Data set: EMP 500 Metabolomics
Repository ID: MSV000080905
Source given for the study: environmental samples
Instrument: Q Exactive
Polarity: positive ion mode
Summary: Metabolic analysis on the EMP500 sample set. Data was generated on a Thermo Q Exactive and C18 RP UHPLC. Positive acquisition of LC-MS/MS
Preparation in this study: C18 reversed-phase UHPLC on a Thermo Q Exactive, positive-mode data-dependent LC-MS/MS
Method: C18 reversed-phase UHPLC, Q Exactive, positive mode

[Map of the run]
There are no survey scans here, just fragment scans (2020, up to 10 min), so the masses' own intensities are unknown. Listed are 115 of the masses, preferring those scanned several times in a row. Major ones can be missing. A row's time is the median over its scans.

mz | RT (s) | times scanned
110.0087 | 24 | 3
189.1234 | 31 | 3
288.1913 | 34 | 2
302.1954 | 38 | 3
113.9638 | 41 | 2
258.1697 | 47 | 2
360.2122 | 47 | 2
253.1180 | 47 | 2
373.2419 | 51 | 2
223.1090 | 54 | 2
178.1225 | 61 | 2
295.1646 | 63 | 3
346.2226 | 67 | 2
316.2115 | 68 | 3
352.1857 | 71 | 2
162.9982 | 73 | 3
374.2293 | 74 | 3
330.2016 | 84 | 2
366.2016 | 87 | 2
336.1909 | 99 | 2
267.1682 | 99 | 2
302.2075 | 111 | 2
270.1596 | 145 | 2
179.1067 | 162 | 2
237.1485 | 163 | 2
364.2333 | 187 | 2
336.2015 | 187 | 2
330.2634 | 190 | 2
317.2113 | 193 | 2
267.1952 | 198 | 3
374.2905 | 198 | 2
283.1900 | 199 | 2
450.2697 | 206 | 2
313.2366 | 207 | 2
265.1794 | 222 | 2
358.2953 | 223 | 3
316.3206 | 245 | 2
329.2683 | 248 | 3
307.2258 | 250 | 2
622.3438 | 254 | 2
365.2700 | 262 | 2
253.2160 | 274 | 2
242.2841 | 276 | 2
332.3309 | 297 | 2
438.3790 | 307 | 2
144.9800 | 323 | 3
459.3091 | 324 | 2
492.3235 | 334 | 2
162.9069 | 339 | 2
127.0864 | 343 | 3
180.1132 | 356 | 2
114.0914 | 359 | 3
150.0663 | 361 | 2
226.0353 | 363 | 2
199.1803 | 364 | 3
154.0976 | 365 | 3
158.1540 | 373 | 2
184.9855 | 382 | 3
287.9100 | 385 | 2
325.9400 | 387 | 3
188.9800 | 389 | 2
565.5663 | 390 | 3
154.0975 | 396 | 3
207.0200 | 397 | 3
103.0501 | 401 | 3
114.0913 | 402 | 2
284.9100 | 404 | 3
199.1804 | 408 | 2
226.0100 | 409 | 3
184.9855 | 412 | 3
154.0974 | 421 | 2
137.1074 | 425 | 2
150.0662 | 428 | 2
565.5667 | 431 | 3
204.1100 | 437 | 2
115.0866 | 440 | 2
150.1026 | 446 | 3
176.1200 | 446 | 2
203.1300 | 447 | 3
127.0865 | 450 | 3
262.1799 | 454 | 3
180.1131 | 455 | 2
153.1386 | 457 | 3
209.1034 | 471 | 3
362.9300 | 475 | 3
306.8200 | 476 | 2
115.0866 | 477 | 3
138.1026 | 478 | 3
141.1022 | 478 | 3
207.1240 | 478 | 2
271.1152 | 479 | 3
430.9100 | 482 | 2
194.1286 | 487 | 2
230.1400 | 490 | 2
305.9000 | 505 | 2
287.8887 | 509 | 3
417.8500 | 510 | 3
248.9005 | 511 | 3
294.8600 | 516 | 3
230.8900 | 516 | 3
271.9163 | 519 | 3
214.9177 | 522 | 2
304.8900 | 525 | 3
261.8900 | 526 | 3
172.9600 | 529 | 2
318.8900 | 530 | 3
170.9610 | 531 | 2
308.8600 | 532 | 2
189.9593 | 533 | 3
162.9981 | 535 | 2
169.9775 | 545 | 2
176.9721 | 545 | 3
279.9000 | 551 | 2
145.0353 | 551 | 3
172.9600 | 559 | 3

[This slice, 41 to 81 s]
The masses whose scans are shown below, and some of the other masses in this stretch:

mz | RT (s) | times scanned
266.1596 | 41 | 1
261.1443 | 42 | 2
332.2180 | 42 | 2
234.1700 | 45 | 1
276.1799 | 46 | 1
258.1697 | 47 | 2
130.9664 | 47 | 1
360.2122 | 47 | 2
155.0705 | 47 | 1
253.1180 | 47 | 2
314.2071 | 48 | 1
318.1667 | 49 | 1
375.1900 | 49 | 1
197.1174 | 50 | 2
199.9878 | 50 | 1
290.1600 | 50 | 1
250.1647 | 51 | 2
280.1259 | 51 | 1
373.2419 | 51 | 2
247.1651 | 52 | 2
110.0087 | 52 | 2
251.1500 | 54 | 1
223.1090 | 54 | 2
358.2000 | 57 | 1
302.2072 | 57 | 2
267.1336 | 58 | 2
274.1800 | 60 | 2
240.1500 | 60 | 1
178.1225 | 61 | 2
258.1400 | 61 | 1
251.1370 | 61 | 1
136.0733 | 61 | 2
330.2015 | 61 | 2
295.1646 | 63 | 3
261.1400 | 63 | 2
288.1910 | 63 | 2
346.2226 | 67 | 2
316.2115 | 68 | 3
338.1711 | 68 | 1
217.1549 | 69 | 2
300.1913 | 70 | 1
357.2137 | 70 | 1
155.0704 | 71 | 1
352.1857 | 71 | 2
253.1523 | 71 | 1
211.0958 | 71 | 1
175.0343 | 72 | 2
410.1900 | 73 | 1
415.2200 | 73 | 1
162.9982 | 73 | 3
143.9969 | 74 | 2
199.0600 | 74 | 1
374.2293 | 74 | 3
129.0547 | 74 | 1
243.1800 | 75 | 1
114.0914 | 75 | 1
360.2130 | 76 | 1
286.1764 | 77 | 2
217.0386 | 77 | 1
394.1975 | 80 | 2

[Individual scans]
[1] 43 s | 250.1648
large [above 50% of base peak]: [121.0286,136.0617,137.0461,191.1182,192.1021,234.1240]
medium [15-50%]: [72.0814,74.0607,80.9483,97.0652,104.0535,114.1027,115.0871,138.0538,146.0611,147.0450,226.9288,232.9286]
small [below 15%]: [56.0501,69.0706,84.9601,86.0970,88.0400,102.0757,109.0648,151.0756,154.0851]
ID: Ion formula C11H24NO5+; adduct and structure open. A better scan would help confirm this.

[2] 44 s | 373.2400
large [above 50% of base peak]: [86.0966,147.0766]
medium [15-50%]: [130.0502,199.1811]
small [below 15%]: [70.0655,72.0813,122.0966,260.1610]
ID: Small ions: 130.0502 C5H8NO3+, 122.0966 C8H12N+, 86.0966 C5H12N+, 70.0655 C4H8N+. Often a marker: 86.0966 (leucine or isoleucine immonium); isomers are possible.

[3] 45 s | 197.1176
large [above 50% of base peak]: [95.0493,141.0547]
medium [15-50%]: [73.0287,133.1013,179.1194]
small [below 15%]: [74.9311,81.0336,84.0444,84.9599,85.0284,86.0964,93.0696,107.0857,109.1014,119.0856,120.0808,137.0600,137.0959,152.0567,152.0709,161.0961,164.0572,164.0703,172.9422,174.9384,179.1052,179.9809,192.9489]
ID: Ion C11H17O3+, likely [M+H]+ of C11H16O3; structure open.
Peak formulas, by exact mass:
- 161.0961 C11H13O+ (2 H2O lost)
- 141.0547 C7H9O3+ (C4H8 lost)
- 137.0959 C9H13O+ (C2H4O2 lost)
- 137.0600 C8H9O2+ (C3H8O lost)
- 133.1013 C10H13+ (CH2O2 + H2O lost)
- 119.0856 C9H11+ (C2H6O3 lost)
- 109.1014 C8H13+ (C3H4O3 lost)
- 107.0857 C8H11+ (C3H6O3 lost)
- 95.0493 C6H7O+ (C5H10O2 lost)
- 93.0696 C7H9+ (C4H8O3 lost)
- 85.0284 C4H5O2+ (C7H12O lost)
- 81.0336 C5H5O+ (C6H12O2 lost)
- 73.0287 C3H5O2+ (C8H12O lost)

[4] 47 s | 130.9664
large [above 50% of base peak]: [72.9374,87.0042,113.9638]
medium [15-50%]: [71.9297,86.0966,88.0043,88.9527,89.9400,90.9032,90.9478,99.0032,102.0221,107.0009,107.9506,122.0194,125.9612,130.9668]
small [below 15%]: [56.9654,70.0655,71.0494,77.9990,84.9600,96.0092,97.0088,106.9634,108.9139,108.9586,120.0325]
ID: Reads as iron adduct ion (FeC2H5NO2+).

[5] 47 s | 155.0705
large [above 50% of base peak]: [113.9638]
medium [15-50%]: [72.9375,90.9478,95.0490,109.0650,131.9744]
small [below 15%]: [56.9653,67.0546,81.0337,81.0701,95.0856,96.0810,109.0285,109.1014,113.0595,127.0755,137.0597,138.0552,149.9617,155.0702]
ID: Ion formula C8H11O3+; adduct and structure open. Some main peaks are unassigned, so the spectrum may be mixed.

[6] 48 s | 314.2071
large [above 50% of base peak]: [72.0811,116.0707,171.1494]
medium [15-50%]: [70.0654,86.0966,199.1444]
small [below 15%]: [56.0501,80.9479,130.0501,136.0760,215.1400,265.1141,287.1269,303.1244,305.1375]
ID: [M+H]+ of C15H27N3O4; a weak lead is Val-Val-Pro, CC(C)C(N)C(=O)NC(C(=O)N1CCCC1C(=O)O)C(C)C or something close to it. Class: Carboxylic acids and derivatives.
Peak formulas, by exact mass:
- 215.1400 C10H19N2O3+ (C5H9NO lost)
- 199.1444 C10H19N2O2+ (C5H9NO2 lost)
- 171.1494 C9H19N2O+ (C6H9NO3 lost)
- 136.0760 C8H10NO+ (C7H18N2O3 lost)
- 130.0501 C5H8NO3+ (C10H20N2O lost)
- 116.0707 C5H10NO2+ (C10H18N2O2 lost)
- 86.0966 C5H12N+
- 72.0811 C4H10N+
- 70.0654 C4H8N+
- 56.0501 C3H6N+

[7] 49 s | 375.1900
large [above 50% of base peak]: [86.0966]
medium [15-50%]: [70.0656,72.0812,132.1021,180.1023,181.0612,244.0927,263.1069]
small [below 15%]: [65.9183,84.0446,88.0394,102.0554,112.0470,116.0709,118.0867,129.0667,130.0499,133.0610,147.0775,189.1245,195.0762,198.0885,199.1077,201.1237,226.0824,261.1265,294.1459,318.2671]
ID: Best ion formula, uncertain: C20H27N2O5+.
Peak formulas, by exact mass:
- 263.1069 C18H15O2+
- 261.1265 C19H17O+
- 201.1237 C9H17N2O3+ (C11H10O2 lost)
- 199.1077 C9H15N2O3+ (C11H12O2 lost)
- 195.0762 C9H11N2O3+ (C11H16O2 lost)
- 189.1245 C8H17N2O3+ (C12H10O2 lost)
- 181.0612 C8H9N2O3+ (C12H18O2 lost)
- 180.1023 C10H14NO2+ (C10H13NO3 lost)
- 147.0775 C5H11N2O3+
- 133.0610 C4H9N2O3+
- 132.1021 C6H14NO2+
- 130.0499 C5H8NO3+
- 129.0667 C5H9N2O2+
- 118.0867 C5H12NO2+
- 116.0709 C5H10NO2+
- 102.0554 C4H8NO2+
- 88.0394 C3H6NO2+
- 86.0966 C5H12N+
- 84.0446 C4H6NO+
- 72.0812 C4H10N+
- 70.0656 C4H8N+

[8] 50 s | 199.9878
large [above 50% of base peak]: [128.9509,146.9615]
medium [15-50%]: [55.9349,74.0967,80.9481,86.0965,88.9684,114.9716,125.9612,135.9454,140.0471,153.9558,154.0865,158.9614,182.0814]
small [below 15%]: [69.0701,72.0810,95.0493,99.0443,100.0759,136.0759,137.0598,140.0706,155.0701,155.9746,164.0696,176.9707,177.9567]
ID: Reads as inorganic or metal-containing ion.

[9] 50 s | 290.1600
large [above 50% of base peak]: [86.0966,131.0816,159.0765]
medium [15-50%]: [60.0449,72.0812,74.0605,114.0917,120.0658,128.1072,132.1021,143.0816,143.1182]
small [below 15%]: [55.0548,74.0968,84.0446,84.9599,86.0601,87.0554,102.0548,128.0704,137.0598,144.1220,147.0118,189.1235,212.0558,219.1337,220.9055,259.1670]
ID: Best ion formula, uncertain: C13H24NO6+. Another ion of the same compound would help confirm this.
Peak formulas, by exact mass:
- 137.0598 C8H9O2+
- 132.1021 C6H14NO2+ (C7H10O4 lost)
- 128.1072 C7H14NO+ (C6H10O5 lost)
- 128.0704 C6H10NO2+ (C7H14O4 lost)
- 120.0658 C4H10NO3+ (C9H14O3 lost)
- 114.0917 C6H12NO+ (C7H12O5 lost)
- 102.0548 C4H8NO2+ (C9H16O4 lost)
- 86.0966 C5H12N+
- 86.0601 C4H8NO+
- 84.0446 C4H6NO+
- 74.0968 C4H12N+
- 74.0605 C3H8NO+
- 72.0812 C4H10N+
- 60.0449 C2H6NO+
- 55.0548 C4H7+

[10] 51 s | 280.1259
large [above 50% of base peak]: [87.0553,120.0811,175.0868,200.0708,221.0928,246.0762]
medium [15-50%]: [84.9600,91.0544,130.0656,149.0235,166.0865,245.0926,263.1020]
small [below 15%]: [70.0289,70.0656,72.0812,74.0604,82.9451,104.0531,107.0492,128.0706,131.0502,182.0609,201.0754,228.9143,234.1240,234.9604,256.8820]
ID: Small ions: 120.0811 C8H10N+, 91.0544 C7H7+, 87.0553 C3H7N2O+, 74.0604 C3H8NO+, 72.0812 C4H10N+, 70.0656 C4H8N+, 70.0289 C3H4NO+. Often a marker: 120.0811 (phenylalanine immonium), 91.0544 (benzyl or tropylium); isomers are possible.

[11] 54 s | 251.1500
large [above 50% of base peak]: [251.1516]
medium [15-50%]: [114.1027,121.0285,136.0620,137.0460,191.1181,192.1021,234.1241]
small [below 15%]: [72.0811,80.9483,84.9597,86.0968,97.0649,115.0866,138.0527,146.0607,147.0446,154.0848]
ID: Ion C12H19N4O2+, likely [M+H]+ of C12H18N4O2; structure open.
Peak formulas, by exact mass:
- 251.1516 C12H19N4O2+ precursor
- 234.1241 C12H16N3O2+ (NH3 lost)
- 192.1021 C11H14NO2+ (CH5N3 lost)
- 191.1181 C11H15N2O+ (CH4N2O lost)
- 147.0446 C9H7O2+ (C3H12N4 lost)
- 146.0607 C9H8NO+ (C3H11N3O lost)
- 138.0527 C5H6N4O+•
- 137.0460 C5H5N4O+ (C7H14O lost)
- 121.0285 C7H5O2+ (C5H14N4 lost)
- 115.0866 C5H11N2O+ (C7H8N2O lost)
- 114.1027 C5H12N3+ (C7H7NO2 lost)
- 97.0649 C6H9O+ (C6H10N4O lost)
- 86.0968 C5H12N+ (C7H7N3O2 lost)
- 72.0811 C4H10N+ (C8H9N3O2 lost)
Ranked candidates for C12H18N4O2 [M+H]+:
- N-[4-(diaminomethylideneamino)butyl]-4-hydroxybenzamide, NC(N)=NCCCCNC(=O)c1ccc(O)cc1 0.21
- something else 0.79

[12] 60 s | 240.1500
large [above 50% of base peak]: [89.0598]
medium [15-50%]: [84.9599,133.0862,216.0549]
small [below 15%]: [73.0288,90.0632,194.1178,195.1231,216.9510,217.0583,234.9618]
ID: Not annotated.

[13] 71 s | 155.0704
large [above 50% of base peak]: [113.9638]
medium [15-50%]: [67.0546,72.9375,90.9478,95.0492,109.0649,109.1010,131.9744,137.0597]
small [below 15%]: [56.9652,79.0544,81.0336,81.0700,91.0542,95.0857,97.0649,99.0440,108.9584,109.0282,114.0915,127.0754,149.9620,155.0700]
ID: Ion formula C8H11O3+; adduct and structure open. Some main peaks are unassigned, so the spectrum may be mixed.

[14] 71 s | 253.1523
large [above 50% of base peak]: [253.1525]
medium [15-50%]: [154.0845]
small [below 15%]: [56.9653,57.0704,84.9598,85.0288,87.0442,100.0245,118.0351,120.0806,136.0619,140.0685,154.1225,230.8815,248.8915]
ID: Ion C11H22N2NaO3+, likely [M+Na]+ of C11H22N2O3; structure open. Class: Carboxylic acids and derivatives. A better scan would help confirm this.
Peak formulas, by exact mass:
- 253.1525 C11H22N2NaO3+ precursor
- 154.1225 C9H16NO+ (C2H6NNaO2 lost)
- 154.0845 C6H13NNaO2+ (C5H9NO lost)
- 140.0685 C5H11NNaO2+ (C6H11NO lost)
- 120.0806 C8H10N+
- 87.0442 C4H7O2+ (C7H15N2NaO lost)
- 85.0288 C4H5O2+ (C7H17N2NaO lost)
- 57.0704 C4H9+ (C7H13N2NaO3 lost)

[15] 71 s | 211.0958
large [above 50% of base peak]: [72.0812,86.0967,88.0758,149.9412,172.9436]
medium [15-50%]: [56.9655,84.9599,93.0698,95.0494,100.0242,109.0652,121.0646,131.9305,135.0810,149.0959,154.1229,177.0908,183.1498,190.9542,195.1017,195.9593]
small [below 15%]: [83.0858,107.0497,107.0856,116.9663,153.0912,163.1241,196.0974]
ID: Small ions: 135.0810 C9H11O+, 109.0652 C7H9O+, 107.0856 C8H11+, 107.0497 C7H7O+, 93.0698 C7H9+, 88.0758 C4H10NO+, 83.0858 C6H11+, 72.0812 C4H10N+.

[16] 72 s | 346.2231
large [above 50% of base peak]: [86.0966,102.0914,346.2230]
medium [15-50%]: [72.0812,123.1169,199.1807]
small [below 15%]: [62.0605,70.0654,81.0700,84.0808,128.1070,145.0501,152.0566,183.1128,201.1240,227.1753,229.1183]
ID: Ion C17H32NO6+, likely [M+H]+ of C17H31NO6; structure open. A better scan would help confirm this.
Peak formulas, by exact mass:
- 346.2230 C17H32NO6+ precursor
- 145.0501 C6H9O4+
- 128.1070 C7H14NO+
- 123.1169 C9H15+
- 102.0914 C5H12NO+
- 86.0966 C5H12N+
- 84.0808 C5H10N+
- 81.0700 C6H9+
- 72.0812 C4H10N+
- 70.0654 C4H8N+
- 62.0605 C2H8NO+
Ranked candidates for C17H31NO6 [M+H]+:
- CC1(C)CC(OC(=O)CCC(=O)OCCO)CC(C)(C)N1CCO (in silico) 0.13
- CC1(C)CC(OCCOC(=O)CCC(=O)O)CC(C)(C)N1CCO (in silico) 0.04
- something else 0.83

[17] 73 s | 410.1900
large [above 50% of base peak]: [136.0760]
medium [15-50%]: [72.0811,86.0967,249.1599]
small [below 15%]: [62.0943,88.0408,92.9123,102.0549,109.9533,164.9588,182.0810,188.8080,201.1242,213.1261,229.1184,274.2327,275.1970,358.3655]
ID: Ion C19H28N3O7+, likely [M+H]+ of C19H27N3O7; structure open. Class: Polypeptides.
Peak formulas, by exact mass:
- 249.1599 C14H21N2O2+ (C5H7NO5 lost)
- 229.1184 C10H17N2O4+ (C9H11NO3 lost)
- 201.1242 C9H17N2O3+
- 182.0810 C9H12NO3+
- 136.0760 C8H10NO+
- 102.0549 C4H8NO2+
- 86.0967 C5H12N+
- 72.0811 C4H10N+
Ranked candidates for C19H27N3O7 [M+H]+:
- Leu-Asp-Tyr, CC(C)CC(N)C(=O)NC(CC(=O)O)C(=O)NC(Cc1ccc(O)cc1)C(=O)O 0.05
- Asp-Leu-Tyr, CC(C)CC(NC(=O)C(N)CC(=O)O)C(=O)NC(Cc1ccc(O)cc1)C(=O)O 0.04
- Glu-Val-Tyr, CC(C)C(NC(=O)C(N)CCC(=O)O)C(=O)NC(Cc1ccc(O)cc1)C(=O)O 0.03
- something else 0.88

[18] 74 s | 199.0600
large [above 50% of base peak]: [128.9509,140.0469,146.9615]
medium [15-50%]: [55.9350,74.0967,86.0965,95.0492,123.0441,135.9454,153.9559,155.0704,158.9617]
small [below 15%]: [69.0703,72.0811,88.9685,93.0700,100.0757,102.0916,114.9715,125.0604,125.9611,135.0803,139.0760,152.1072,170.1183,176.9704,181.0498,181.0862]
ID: Losses from the precursor: CO2 to 155.0704. Small ions: 69.0703 C5H9+.

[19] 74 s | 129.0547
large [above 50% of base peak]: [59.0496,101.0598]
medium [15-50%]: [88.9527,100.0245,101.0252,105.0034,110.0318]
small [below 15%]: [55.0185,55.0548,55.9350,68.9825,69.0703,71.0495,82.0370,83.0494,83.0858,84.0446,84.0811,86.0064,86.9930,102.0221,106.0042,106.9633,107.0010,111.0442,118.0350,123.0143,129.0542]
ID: Ion C6H9O3+, likely [M+H]+ of C6H8O3; structure open.

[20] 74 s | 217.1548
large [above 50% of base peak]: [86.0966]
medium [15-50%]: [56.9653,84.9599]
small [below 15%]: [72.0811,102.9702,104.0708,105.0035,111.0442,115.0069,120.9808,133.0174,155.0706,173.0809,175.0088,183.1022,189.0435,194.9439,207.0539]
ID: Ion C10H21N2O3+, likely [M+H]+ of C10H20N2O3; structure open.

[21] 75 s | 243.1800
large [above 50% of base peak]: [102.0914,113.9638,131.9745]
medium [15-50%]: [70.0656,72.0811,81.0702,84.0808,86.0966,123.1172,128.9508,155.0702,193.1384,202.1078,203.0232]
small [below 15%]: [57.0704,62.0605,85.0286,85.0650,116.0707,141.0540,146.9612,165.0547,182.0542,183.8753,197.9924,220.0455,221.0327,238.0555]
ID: Small ions: 123.1172 C9H15+, 116.0707 C5H10NO2+, 86.0966 C5H12N+, 84.0808 C5H10N+, 81.0702 C6H9+, 72.0811 C4H10N+, 62.0605 C2H8NO+, 57.0704 C4H9+. Often a marker: 86.0966 (leucine or isoleucine immonium), 84.0808 (lysine or pipecolate immonium); isomers are possible.

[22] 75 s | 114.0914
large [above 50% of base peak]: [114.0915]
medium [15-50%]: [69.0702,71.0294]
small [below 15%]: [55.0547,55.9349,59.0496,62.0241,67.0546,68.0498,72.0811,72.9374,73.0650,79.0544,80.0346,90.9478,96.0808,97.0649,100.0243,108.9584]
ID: Ion formula C6H12NO+; adduct and structure open.

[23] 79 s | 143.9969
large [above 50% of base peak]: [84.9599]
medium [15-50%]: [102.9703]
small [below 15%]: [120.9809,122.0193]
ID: Reads as inorganic or metal-containing ion.

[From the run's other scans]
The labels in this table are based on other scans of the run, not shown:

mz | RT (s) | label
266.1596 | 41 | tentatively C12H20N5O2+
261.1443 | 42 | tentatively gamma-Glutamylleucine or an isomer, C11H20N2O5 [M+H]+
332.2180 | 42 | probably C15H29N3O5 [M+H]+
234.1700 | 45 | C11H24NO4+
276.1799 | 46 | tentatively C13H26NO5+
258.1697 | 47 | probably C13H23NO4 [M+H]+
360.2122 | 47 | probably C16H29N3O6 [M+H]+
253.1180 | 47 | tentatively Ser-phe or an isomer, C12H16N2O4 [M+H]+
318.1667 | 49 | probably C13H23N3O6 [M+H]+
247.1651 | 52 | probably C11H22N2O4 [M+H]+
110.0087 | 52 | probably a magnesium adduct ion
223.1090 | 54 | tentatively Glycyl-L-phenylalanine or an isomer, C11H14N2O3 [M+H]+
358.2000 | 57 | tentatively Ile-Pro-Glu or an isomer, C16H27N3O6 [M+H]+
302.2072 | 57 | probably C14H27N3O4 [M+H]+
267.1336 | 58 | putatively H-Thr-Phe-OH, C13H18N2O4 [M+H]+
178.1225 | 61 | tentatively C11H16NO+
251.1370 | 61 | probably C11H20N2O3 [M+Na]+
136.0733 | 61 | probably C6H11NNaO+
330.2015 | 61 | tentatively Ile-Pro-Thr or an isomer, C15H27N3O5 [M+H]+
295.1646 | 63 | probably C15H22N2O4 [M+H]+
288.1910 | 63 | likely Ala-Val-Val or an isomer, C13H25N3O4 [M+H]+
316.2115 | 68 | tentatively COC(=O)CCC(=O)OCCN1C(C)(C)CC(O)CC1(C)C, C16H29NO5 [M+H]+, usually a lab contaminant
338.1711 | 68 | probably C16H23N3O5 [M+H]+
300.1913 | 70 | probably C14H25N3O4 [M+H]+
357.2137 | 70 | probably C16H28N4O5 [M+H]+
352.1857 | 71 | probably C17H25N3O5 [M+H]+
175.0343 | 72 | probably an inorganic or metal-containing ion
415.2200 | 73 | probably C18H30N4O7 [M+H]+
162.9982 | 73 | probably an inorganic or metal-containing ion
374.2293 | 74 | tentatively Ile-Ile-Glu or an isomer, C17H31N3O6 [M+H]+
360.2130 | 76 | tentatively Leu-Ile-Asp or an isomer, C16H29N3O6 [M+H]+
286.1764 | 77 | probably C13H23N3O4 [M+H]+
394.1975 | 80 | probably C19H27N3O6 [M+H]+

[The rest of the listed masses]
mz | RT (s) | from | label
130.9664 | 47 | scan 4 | probably an iron adduct ion
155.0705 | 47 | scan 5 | probably C8H11O3+ (the spectrum may be mixed)
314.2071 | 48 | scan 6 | tentatively Val-Val-Pro or an isomer, C15H27N3O4 [M+H]+
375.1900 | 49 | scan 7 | tentatively C20H27N2O5+
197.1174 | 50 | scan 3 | probably C11H16O3 [M+H]+
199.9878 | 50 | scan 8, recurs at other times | probably an inorganic or metal-containing ion (perhaps background, or a peak's tail)
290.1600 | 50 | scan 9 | tentatively C13H24NO6+
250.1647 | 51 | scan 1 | probably C11H24NO5+
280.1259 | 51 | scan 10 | unknown
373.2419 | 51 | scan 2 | unknown
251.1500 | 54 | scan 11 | probably C12H18N4O2 [M+H]+
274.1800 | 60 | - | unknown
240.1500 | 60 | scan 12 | unknown
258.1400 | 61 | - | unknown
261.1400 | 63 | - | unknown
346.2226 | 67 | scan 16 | probably C17H31NO6 [M+H]+
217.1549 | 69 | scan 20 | probably C10H20N2O3 [M+H]+
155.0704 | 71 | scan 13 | probably C8H11O3+ (the spectrum may be mixed)
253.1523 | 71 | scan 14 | probably C11H22N2O3 [M+Na]+
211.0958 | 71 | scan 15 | unknown
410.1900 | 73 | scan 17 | probably C19H27N3O7 [M+H]+
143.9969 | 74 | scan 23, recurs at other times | probably an inorganic or metal-containing ion (perhaps background, or a peak's tail)
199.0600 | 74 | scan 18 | unknown
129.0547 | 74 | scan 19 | probably C6H8O3 [M+H]+
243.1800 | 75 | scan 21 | unknown
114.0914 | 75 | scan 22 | probably C6H12NO+
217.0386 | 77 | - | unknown